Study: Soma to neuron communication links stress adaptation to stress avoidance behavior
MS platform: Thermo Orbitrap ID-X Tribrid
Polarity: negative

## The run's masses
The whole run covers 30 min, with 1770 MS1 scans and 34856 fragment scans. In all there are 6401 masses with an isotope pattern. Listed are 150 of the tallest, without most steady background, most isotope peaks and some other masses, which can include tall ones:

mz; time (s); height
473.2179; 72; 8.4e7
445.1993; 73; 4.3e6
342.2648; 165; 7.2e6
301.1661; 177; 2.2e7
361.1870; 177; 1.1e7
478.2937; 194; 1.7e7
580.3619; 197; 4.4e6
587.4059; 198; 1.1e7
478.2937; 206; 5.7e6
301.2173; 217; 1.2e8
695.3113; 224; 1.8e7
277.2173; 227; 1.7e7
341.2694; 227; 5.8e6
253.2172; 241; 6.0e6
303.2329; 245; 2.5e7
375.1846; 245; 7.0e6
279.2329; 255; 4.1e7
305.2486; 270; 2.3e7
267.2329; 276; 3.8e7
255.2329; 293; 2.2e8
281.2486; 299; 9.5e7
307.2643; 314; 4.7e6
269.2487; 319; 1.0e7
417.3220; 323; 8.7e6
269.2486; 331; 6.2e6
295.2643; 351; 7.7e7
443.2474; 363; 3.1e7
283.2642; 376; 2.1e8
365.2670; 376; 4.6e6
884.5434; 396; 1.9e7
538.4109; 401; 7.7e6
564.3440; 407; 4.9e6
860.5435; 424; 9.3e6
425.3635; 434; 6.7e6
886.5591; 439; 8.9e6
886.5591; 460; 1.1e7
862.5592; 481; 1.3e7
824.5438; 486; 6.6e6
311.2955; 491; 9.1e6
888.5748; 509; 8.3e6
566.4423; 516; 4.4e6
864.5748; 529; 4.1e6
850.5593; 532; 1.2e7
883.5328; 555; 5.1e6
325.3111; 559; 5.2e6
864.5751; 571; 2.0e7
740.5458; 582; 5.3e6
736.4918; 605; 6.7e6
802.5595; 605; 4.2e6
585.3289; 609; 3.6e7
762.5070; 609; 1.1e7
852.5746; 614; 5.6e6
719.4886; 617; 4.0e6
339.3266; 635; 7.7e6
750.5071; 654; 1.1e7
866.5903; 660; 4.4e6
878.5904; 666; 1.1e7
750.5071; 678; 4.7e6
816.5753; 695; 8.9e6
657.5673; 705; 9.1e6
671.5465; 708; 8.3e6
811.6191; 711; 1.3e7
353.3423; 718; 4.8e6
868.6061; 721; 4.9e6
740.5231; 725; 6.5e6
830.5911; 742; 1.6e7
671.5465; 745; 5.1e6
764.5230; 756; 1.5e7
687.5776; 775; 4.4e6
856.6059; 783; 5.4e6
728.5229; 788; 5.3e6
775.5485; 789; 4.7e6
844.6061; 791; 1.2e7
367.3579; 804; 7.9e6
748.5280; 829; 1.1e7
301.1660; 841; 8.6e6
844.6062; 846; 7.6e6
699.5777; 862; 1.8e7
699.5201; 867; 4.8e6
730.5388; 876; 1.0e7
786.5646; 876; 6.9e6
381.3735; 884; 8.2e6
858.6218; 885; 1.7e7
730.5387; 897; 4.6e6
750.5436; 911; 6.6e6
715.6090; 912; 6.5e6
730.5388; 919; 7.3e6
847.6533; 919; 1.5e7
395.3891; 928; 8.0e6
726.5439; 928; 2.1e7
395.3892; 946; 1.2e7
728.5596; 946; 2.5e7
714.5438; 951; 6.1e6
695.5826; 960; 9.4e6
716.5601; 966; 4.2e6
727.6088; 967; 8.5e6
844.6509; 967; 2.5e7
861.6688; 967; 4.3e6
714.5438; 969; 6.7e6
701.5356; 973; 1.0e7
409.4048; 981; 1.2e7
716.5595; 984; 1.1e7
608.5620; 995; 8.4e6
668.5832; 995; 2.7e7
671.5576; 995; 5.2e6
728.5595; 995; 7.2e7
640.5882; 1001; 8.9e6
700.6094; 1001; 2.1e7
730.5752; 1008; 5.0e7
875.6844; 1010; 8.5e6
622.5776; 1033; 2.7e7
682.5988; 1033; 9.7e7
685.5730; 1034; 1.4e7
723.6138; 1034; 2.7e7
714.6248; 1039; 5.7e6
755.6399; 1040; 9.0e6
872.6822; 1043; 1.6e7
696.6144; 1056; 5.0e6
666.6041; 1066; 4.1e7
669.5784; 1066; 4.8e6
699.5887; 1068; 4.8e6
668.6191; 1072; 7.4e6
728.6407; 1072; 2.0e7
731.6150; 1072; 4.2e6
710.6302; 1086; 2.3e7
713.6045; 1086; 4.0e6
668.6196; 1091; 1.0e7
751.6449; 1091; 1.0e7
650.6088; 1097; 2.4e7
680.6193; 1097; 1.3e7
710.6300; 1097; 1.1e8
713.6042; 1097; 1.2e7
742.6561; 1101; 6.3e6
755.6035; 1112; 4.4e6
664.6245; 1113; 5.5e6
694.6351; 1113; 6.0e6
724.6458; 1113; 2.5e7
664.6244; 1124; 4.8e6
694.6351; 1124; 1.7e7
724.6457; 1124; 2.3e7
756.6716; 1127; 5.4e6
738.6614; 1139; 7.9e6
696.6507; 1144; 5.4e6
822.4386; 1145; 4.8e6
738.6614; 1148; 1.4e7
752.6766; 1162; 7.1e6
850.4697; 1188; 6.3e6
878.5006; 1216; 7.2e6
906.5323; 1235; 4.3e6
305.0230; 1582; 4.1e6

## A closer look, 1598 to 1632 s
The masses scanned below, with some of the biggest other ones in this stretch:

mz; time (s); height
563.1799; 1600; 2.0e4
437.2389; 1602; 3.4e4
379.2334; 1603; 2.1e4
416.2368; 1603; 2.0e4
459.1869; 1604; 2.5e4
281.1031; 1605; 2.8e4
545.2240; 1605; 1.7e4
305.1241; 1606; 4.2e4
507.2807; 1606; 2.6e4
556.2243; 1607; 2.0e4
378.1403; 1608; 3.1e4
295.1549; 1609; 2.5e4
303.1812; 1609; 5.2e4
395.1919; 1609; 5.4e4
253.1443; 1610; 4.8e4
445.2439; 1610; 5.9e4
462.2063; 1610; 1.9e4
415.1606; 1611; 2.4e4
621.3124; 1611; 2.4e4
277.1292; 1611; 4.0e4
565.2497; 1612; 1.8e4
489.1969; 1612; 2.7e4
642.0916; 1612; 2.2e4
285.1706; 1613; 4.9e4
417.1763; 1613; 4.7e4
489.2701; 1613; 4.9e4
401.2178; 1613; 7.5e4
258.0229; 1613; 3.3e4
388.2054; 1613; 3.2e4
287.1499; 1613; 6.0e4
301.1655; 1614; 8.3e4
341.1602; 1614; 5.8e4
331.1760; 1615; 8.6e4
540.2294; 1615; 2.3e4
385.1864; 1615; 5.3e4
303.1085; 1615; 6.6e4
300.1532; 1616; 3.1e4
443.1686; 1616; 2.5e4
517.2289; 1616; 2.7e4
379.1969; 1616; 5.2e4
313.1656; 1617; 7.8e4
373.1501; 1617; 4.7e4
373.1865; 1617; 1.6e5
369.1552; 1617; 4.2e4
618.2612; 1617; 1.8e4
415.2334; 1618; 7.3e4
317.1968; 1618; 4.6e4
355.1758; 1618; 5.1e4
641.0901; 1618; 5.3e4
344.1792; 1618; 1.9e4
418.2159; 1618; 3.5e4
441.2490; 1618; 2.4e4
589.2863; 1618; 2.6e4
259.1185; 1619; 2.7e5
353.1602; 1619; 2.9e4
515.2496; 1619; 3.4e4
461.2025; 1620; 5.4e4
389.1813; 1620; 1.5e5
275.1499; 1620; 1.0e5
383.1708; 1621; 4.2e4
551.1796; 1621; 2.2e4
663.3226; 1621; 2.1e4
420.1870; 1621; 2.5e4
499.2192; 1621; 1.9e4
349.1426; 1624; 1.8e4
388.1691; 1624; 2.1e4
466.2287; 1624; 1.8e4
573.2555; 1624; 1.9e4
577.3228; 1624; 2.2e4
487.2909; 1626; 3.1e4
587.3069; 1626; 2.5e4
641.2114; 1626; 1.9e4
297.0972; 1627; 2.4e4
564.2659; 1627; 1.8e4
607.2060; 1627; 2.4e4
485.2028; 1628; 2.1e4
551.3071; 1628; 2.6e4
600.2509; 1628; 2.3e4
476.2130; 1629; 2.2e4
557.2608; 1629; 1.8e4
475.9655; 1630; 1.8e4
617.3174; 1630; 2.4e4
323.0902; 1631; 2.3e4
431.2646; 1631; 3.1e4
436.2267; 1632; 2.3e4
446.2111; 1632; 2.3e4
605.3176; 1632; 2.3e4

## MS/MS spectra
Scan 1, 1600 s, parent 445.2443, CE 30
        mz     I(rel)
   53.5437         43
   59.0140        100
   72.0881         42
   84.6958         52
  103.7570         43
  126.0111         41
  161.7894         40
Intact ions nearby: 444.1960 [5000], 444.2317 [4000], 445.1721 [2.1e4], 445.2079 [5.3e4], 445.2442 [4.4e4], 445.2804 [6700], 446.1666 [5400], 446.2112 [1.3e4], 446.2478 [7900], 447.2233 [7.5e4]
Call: Best ion formula, uncertain: C22H37O9-. This scan alone may not settle the call. Some main peaks are unassigned, so the spectrum may be mixed. The spectrum may be mixed.

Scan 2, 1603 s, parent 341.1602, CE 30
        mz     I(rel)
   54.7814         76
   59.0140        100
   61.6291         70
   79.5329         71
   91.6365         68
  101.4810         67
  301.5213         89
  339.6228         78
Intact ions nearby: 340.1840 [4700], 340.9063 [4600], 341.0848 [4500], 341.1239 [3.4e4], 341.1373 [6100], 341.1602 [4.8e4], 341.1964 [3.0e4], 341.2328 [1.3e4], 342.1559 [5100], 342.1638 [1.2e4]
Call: The ion is C17H25O7-. This ion alone may not settle the call. Some main peaks are unassigned, so the spectrum may be mixed. The spectrum may be mixed.

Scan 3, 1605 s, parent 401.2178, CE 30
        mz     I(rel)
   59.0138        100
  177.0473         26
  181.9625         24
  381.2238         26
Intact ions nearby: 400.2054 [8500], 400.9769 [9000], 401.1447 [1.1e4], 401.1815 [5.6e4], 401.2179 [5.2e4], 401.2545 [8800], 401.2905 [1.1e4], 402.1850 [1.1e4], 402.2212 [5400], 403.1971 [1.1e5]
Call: Best ion formula, uncertain: C20H33O8-. The spectrum may be mixed.
Assigned peaks: 59.0138 = C2H3O2-

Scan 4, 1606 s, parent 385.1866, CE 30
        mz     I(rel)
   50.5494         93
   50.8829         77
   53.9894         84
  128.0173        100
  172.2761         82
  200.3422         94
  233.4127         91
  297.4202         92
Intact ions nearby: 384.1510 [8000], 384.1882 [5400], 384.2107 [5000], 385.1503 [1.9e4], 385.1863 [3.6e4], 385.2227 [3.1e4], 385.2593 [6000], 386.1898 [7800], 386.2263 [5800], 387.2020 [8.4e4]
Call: Best ion formula, uncertain: C19H29O8-. This scan alone may not settle the call. Some main peaks are unassigned, so the spectrum may be mixed. The spectrum may be mixed.

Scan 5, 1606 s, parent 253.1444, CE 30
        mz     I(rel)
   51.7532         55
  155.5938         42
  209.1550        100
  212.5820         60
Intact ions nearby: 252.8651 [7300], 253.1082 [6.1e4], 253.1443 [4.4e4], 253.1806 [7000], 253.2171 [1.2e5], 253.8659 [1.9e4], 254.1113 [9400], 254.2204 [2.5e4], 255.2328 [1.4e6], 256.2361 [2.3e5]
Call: The ion is C14H21O4-. This scan alone may not settle the call. The spectrum may be mixed.

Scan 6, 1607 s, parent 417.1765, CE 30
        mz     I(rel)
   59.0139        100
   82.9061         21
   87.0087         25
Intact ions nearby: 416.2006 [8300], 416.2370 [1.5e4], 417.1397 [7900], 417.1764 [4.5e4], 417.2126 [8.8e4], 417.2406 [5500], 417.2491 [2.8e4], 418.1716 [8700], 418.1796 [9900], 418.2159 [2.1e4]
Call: Best ion formula, uncertain: C19H29O10-. The spectrum may be mixed.
Assigned peaks: 87.0087 = C3H3O3-; 59.0139 = C2H3O2-

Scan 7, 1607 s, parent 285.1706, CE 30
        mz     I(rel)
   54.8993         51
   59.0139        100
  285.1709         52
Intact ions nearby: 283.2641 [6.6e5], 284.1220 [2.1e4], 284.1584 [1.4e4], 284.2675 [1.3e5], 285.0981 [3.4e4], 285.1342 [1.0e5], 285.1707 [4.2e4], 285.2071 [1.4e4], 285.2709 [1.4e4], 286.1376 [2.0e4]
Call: Best ion formula, uncertain: C15H25O5-. This scan alone may not settle the call. The spectrum may be mixed.
Assigned peaks: 285.1709 = precursor; 59.0139 = C2H3O2-

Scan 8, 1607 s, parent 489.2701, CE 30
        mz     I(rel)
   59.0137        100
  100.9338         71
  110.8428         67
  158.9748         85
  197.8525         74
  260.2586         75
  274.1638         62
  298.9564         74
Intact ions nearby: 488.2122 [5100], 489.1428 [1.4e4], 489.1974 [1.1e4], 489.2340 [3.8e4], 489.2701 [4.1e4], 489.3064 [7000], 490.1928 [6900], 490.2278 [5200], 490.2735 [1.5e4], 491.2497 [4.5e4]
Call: Best ion formula, uncertain: C24H41O10-. This scan alone may not settle the call. Some main peaks are unassigned, so the spectrum may be mixed. The spectrum may be mixed.

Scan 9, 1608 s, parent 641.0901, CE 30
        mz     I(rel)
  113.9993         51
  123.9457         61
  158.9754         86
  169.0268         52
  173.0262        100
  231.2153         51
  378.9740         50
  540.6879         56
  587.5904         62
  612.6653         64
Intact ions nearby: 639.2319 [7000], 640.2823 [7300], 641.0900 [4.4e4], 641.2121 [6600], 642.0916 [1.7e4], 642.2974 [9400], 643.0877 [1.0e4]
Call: Likely inorganic or metal-containing ion.

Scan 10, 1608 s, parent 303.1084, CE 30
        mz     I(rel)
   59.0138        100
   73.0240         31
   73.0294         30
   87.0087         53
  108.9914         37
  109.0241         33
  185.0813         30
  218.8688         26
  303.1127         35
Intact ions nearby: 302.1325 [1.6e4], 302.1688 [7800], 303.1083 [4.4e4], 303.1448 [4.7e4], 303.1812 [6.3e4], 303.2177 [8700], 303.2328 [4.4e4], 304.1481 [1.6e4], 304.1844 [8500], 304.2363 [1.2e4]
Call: Best ion formula, uncertain: C13H19O8-. This scan alone may not settle the call. The spectrum may be mixed.
Assigned peaks: 185.0813 = C9H13O4-; 87.0087 = C3H3O3-; 73.0294 = C3H5O2-; 59.0138 = C2H3O2-

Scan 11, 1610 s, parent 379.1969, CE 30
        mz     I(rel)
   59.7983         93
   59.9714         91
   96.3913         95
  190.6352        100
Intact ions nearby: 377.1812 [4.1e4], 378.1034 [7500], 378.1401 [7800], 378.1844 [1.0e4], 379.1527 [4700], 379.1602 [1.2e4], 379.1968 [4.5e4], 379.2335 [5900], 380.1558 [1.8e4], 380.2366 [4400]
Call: Best ion formula, uncertain: C17H31O9-. This scan alone may not settle the call. Some main peaks are unassigned, so the spectrum may be mixed.

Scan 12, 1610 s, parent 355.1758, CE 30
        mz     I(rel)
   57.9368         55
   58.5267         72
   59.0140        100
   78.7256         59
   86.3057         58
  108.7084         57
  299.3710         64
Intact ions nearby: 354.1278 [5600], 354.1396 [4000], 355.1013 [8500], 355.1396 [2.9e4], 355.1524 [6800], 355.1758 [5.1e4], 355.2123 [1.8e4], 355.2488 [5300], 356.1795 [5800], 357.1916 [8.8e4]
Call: Best ion formula, uncertain: C18H27O7-. This ion alone may not settle the call. Some main peaks are unassigned, so the spectrum may be mixed. The spectrum may be mixed.

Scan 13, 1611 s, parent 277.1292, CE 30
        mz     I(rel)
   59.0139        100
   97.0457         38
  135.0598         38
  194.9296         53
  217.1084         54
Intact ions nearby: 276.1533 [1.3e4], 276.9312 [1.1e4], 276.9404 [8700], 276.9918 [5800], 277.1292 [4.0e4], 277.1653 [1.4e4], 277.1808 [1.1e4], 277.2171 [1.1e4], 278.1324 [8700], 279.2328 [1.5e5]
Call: Best ion formula, uncertain: C12H21O7-. The spectrum may be mixed.
Assigned peaks: 217.1084 = C10H17O5- loss of C2H4O2; 59.0139 = C2H3O2-

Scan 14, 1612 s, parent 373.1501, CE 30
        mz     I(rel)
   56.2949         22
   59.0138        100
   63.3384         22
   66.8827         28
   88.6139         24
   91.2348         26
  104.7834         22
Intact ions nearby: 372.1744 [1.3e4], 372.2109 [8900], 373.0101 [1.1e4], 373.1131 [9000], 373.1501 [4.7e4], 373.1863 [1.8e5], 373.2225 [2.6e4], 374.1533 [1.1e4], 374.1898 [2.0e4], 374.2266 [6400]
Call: The ion is C17H25O9-. This scan alone may not settle the call. Some main peaks are unassigned, so the spectrum may be mixed. The spectrum may be mixed.

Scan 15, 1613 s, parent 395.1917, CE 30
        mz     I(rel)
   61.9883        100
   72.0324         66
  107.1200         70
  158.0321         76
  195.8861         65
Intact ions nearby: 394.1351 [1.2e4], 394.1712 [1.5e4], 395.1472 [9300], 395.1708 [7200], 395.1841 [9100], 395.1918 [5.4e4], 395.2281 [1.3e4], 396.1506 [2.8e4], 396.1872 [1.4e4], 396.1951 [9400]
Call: Best ion formula, uncertain: C17H31O10-. This ion alone may not settle the call. Some main peaks are unassigned, so the spectrum may be mixed.

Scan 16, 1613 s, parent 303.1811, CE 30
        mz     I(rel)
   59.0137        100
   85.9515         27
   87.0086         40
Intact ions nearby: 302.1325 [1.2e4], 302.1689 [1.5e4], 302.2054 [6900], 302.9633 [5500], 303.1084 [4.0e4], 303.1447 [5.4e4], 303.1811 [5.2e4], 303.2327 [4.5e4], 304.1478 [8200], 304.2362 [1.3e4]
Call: The ion is C15H27O6-.
Assigned peaks: 87.0086 = C3H3O3-; 59.0137 = C2H3O2-

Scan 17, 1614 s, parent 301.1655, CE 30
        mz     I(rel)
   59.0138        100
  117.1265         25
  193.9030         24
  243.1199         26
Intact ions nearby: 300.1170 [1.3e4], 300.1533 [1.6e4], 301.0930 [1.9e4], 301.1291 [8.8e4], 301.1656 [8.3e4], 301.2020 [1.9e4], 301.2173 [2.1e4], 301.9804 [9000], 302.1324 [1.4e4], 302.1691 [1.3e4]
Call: The ion is C15H25O6-.
Assigned peaks: 59.0138 = C2H3O2-

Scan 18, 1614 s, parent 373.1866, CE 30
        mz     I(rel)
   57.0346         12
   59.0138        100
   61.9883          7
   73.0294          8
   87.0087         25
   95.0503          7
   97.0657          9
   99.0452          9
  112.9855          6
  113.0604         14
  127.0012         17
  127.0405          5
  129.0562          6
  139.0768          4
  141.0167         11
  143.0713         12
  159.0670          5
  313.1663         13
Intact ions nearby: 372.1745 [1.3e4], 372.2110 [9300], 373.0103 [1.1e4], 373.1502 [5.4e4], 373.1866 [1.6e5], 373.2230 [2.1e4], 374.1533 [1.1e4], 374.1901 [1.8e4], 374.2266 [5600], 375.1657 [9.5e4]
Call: The ion is C18H29O8-.
Assigned peaks: 313.1663 = C16H25O6- loss of C2H4O2; 159.0670 = C7H11O4-; 143.0713 = C7H11O3-; 139.0768 = C8H11O2-; 129.0562 = C6H9O3-; 127.0405 = C6H7O3-; 113.0604 = C6H9O2-; 99.0452 = C5H7O2-; 97.0657 = C6H9O-; 95.0503 = C6H7O-; 87.0087 = C3H3O3-; 73.0294 = C3H5O2-; 59.0138 = C2H3O2-; 57.0346 = C3H5O-

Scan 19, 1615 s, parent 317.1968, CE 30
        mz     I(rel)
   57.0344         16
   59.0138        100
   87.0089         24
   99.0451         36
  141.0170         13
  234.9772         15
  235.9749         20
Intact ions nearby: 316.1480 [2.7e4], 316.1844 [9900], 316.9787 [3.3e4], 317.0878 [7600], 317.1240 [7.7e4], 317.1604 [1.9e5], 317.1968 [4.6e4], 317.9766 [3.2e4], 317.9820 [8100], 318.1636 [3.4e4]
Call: The ion is C16H29O6-.
Assigned peaks: 99.0451 = C5H7O2-; 87.0089 = C3H3O3-; 59.0138 = C2H3O2-; 57.0344 = C3H5O-

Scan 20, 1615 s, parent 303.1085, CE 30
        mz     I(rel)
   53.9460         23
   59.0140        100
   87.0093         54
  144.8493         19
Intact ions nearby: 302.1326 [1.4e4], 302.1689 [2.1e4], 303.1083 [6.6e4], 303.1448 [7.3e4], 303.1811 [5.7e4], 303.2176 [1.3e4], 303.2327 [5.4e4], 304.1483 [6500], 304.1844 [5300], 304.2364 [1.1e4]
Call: The ion is C13H19O8-.
Assigned peaks: 87.0093 = C3H3O3-; 59.0140 = C2H3O2-

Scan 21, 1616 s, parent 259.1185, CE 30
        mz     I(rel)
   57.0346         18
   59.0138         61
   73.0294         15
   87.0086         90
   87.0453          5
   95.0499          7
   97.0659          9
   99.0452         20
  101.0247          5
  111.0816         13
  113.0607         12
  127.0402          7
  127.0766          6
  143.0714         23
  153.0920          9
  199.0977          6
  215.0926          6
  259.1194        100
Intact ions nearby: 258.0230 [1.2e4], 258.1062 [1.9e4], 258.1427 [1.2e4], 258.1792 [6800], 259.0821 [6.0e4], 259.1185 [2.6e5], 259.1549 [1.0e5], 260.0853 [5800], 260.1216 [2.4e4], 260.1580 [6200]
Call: The ion is C12H19O6-.
Assigned peaks: 259.1194 = precursor; 215.0926 = C10H15O5- loss of C2H4O; 199.0977 = C10H15O4- loss of C2H4O2; 153.0920 = C9H13O2-; 143.0714 = C7H11O3-; 127.0766 = C7H11O2-; 127.0402 = C6H7O3-; 113.0607 = C6H9O2-; 111.0816 = C7H11O-; 101.0247 = C4H5O3-; 99.0452 = C5H7O2-; 97.0659 = C6H9O-; 95.0499 = C6H7O-; 87.0453 = C4H7O2-; 87.0086 = C3H3O3-; 73.0294 = C3H5O2-; 59.0138 = C2H3O2-; 57.0346 = C3H5O-

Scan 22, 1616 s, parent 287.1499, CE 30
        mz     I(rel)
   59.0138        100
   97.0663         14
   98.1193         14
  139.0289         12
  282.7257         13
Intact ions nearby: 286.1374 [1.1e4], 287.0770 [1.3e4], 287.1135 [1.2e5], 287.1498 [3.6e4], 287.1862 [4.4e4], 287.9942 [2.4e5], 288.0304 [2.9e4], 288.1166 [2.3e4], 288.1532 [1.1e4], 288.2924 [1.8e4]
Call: The ion is C14H23O6-.
Assigned peaks: 97.0663 = C6H9O-; 59.0138 = C2H3O2-

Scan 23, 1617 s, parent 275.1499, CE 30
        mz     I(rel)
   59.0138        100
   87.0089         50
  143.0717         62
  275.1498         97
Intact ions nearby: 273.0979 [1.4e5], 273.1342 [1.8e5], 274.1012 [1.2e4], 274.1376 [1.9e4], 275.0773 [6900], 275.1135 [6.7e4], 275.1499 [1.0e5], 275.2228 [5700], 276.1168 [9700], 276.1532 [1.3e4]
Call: The ion is C13H23O6-.
Assigned peaks: 275.1498 = precursor; 143.0717 = C7H11O3-; 87.0089 = C3H3O3-; 59.0138 = C2H3O2-

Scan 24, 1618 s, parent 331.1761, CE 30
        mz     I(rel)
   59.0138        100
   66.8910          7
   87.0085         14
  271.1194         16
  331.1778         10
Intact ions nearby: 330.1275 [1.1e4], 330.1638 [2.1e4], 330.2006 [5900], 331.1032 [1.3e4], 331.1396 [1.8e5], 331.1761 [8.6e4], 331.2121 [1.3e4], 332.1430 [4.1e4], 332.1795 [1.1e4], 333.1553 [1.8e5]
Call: The ion is C16H27O7-.
Assigned peaks: 331.1778 = precursor; 271.1194 = C13H19O6- loss of C3H8O; 87.0085 = C3H3O3-; 59.0138 = C2H3O2-

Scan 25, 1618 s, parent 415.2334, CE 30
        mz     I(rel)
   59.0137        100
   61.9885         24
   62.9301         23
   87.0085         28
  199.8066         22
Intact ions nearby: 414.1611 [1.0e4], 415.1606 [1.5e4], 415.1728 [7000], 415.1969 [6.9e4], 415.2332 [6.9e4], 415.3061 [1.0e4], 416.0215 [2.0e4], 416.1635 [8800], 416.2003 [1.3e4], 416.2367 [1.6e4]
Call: The ion is C21H35O8-.
Assigned peaks: 87.0085 = C3H3O3-; 59.0137 = C2H3O2-

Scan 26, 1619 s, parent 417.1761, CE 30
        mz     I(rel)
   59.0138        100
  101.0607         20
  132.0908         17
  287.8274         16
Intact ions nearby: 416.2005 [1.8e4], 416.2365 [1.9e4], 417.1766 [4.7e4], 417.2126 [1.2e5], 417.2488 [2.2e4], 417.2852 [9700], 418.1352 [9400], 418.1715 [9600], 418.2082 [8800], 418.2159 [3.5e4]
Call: The ion is C19H29O10-.
Assigned peaks: 101.0607 = C5H9O2-; 59.0138 = C2H3O2-

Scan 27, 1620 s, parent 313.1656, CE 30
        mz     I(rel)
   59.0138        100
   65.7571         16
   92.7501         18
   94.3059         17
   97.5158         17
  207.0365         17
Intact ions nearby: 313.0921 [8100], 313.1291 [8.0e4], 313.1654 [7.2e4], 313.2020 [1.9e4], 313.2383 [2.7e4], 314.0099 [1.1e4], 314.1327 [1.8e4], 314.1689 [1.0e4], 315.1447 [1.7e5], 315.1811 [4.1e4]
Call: Best ion formula, uncertain: C16H25O6-. This scan alone may not settle the call. The spectrum may be mixed.
Assigned peaks: 59.0138 = C2H3O2-

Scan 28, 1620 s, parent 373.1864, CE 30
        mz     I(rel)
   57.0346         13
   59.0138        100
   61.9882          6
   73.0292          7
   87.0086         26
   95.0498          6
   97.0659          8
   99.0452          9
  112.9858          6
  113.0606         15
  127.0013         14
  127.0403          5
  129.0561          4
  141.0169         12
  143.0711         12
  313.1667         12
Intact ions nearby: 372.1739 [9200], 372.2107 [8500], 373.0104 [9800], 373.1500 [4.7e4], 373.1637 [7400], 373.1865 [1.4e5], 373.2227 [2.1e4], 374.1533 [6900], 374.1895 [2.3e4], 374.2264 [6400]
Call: The ion is C18H29O8-.
Assigned peaks: 143.0711 = C7H11O3-; 129.0561 = C6H9O3-; 127.0403 = C6H7O3-; 113.0606 = C6H9O2-; 99.0452 = C5H7O2-; 97.0659 = C6H9O-; 95.0498 = C6H7O-; 87.0086 = C3H3O3-; 73.0292 = C3H5O2-; 59.0138 = C2H3O2-; 57.0346 = C3H5O-

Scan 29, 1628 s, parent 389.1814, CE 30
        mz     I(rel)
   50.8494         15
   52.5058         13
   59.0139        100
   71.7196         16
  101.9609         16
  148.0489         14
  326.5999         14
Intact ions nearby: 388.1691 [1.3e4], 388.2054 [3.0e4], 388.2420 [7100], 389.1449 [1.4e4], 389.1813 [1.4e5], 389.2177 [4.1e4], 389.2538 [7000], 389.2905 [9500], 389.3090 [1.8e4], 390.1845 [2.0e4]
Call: Best ion formula, uncertain: C18H29O9-.
Assigned peaks: 59.0139 = C2H3O2-

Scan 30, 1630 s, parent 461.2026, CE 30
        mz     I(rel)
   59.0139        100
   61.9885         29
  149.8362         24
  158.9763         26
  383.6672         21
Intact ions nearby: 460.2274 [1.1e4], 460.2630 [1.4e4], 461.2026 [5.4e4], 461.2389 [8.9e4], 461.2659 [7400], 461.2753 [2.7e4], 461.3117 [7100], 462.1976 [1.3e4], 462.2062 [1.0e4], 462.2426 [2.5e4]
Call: Best ion formula, uncertain: C21H33O11-. This scan alone may not settle the call. Some main peaks are unassigned, so the spectrum may be mixed. The spectrum may be mixed.

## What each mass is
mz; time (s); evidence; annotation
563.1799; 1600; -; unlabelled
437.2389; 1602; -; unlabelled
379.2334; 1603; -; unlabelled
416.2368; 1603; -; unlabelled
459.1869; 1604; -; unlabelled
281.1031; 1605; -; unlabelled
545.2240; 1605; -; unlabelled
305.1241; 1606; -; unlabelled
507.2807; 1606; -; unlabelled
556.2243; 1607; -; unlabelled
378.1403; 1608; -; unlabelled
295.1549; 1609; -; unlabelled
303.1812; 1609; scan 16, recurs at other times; C15H27O6- (perhaps background, or a peak's tail)
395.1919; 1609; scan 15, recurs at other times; tentatively C17H31O10- (the spectrum may be mixed) (perhaps background, or a peak's tail)
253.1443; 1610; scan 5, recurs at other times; probably C14H21O4- (the spectrum may be mixed) (perhaps background, or a peak's tail)
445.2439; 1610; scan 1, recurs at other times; tentatively C22H37O9- (the spectrum may be mixed) (perhaps background, or a peak's tail)
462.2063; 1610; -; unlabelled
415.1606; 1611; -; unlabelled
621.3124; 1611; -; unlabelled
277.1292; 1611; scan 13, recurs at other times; tentatively C12H21O7- (the spectrum may be mixed) (perhaps background, or a peak's tail)
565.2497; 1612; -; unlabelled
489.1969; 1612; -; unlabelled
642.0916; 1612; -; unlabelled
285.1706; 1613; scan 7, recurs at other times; tentatively C15H25O5- (the spectrum may be mixed) (perhaps background, or a peak's tail)
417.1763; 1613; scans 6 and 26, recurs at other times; tentatively C19H29O10- (the spectrum may be mixed) (perhaps background, or a peak's tail)
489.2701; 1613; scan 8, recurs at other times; tentatively C24H41O10- (the spectrum may be mixed) (perhaps background, or a peak's tail)
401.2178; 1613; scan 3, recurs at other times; tentatively C20H33O8- (the spectrum may be mixed) (perhaps background, or a peak's tail)
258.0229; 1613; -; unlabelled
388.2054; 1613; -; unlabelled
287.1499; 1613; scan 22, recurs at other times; C14H23O6- (perhaps background, or a peak's tail)
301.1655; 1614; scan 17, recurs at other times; C15H25O6- (perhaps background, or a peak's tail)
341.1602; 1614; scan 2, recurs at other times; probably C17H25O7- (the spectrum may be mixed) (perhaps background, or a peak's tail)
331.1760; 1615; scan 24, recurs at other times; C16H27O7- (perhaps background, or a peak's tail)
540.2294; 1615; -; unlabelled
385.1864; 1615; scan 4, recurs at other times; tentatively C19H29O8- (the spectrum may be mixed) (perhaps background, or a peak's tail)
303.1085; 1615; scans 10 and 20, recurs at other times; tentatively C13H19O8- (the spectrum may be mixed) (perhaps background, or a peak's tail)
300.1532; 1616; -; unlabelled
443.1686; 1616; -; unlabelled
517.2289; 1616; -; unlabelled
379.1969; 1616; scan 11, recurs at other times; tentatively C17H31O9- (the spectrum may be mixed) (perhaps background, or a peak's tail)
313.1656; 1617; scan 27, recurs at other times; tentatively C16H25O6- (the spectrum may be mixed) (perhaps background, or a peak's tail)
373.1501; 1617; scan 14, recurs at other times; probably C17H25O9- (the spectrum may be mixed) (perhaps background, or a peak's tail)
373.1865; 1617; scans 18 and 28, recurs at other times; C18H29O8- (perhaps background, or a peak's tail)
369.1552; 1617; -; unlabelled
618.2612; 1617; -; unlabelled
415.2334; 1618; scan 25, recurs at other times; C21H35O8- (perhaps background, or a peak's tail)
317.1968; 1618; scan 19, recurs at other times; C16H29O6- (perhaps background, or a peak's tail)
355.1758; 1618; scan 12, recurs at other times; tentatively C18H27O7- (the spectrum may be mixed) (perhaps background, or a peak's tail)
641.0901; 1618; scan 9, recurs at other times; probably an inorganic or metal-containing ion (perhaps background, or a peak's tail)
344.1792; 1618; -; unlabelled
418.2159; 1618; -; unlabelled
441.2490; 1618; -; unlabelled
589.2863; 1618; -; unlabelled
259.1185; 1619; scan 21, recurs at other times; C12H19O6- (perhaps background, or a peak's tail)
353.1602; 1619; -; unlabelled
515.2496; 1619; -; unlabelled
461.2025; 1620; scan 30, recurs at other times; tentatively C21H33O11- (the spectrum may be mixed) (perhaps background, or a peak's tail)
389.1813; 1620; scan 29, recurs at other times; tentatively C18H29O9- (perhaps background, or a peak's tail)
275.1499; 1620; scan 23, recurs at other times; C13H23O6- (perhaps background, or a peak's tail)
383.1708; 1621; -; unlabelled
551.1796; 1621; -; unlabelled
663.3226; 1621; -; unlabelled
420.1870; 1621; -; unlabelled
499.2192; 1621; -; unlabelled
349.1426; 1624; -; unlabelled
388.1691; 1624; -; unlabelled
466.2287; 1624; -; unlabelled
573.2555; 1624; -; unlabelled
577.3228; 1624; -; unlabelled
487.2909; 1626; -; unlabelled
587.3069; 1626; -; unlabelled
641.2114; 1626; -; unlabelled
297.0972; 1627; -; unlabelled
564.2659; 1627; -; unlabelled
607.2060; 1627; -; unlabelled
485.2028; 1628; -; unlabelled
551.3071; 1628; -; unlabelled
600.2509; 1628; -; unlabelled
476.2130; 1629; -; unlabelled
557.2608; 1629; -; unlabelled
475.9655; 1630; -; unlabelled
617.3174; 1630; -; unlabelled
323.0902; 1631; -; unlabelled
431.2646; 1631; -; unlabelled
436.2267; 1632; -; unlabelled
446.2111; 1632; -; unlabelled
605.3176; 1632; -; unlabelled